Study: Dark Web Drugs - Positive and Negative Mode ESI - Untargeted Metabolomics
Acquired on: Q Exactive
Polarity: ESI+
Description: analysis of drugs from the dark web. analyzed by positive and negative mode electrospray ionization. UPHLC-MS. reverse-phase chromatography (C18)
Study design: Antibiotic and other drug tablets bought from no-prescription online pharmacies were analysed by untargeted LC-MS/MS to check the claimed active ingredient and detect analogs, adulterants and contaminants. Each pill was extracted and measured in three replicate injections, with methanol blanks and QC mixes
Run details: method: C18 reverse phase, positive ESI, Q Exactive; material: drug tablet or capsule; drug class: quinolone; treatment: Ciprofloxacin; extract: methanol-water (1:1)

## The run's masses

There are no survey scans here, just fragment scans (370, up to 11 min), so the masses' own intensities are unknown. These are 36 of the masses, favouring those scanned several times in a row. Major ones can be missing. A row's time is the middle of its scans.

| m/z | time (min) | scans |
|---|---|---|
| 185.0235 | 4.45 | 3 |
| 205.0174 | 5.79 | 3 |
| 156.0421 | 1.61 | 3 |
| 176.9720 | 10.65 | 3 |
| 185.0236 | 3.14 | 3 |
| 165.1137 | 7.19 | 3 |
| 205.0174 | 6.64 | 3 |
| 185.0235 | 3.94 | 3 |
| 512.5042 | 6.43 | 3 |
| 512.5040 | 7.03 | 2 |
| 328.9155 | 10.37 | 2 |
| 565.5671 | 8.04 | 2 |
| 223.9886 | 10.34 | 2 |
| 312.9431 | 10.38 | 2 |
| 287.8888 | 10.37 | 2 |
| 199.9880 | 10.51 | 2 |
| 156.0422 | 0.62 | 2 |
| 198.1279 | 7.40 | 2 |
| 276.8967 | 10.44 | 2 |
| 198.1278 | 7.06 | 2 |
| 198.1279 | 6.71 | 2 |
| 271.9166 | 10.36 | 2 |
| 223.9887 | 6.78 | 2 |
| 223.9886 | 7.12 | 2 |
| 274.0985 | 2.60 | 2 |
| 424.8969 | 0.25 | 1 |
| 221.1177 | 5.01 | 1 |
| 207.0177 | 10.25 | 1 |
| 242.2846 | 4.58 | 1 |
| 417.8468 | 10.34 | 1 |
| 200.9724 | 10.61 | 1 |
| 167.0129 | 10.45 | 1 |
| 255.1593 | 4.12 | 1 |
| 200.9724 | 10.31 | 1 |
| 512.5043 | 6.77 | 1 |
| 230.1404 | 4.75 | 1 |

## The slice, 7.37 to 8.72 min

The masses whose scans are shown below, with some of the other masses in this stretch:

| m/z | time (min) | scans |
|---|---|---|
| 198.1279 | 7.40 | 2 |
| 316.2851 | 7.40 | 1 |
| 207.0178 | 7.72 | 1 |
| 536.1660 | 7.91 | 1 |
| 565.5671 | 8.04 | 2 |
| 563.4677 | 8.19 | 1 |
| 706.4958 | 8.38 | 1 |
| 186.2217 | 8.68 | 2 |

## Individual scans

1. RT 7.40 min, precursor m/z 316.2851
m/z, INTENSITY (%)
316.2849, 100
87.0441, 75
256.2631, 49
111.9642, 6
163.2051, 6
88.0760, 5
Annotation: C18H38NO3+; most likely C18H37NO3 as [M+H]+. No structure assigned.
Candidates for C18H37NO3 [M+H]+, with the chance of each:
  2-[dodecyl(2-hydroxyethyl)amino]ethyl acetate, CCCCCCCCCCCCN(CCO)CCOC(C)=O: 0.24
  something else: 0.76
Peak formulas, by exact mass:
  87.0441: C4H7O2+
  88.0760: C4H10NO+
  256.2631: C16H34NO+ loss of C2H4O2
  316.2849: C18H38NO3+ precursor

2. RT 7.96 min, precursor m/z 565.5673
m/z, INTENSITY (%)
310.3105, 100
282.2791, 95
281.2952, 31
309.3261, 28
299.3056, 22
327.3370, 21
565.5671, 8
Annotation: [M+H]+ of C36H72N2O2; probably N-[2-(hexadecanoylamino)ethyl]octadecanamide, CCCCCCCCCCCCCCCCCC(=O)NCCNC(=O)CCCCCCCCCCCCCCC or a near isomer. Class: Fatty Acyls.
Peak formulas, by exact mass:
  281.2952: C18H37N2+
  282.2791: C18H36NO+
  299.3056: C18H39N2O+
  309.3261: C20H41N2+
  310.3105: C20H40NO+
  327.3370: C20H43N2O+
  565.5671: C36H73N2O2+ precursor

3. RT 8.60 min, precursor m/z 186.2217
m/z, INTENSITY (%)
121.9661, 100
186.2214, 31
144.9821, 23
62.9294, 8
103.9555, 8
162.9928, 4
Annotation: Tentative composition C12H28N+. Much of the strong signal is not assigned to this ion.

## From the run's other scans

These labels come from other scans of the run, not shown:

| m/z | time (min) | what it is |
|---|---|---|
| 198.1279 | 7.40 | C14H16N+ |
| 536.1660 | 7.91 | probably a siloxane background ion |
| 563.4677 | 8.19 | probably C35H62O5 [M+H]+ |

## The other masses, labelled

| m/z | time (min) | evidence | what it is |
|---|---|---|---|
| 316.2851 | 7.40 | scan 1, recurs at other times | probably C18H37NO3 [M+H]+ (perhaps background, or a peak's tail) |
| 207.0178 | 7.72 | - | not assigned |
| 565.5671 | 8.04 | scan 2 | likely N-[2-(hexadecanoylamino)ethyl]octadecanamide or an isomer, C36H72N2O2 [M+H]+, usually a lab contaminant |
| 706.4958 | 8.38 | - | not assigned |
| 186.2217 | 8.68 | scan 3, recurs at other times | tentatively C12H28N+ (the spectrum may be mixed) (perhaps background, or a peak's tail) |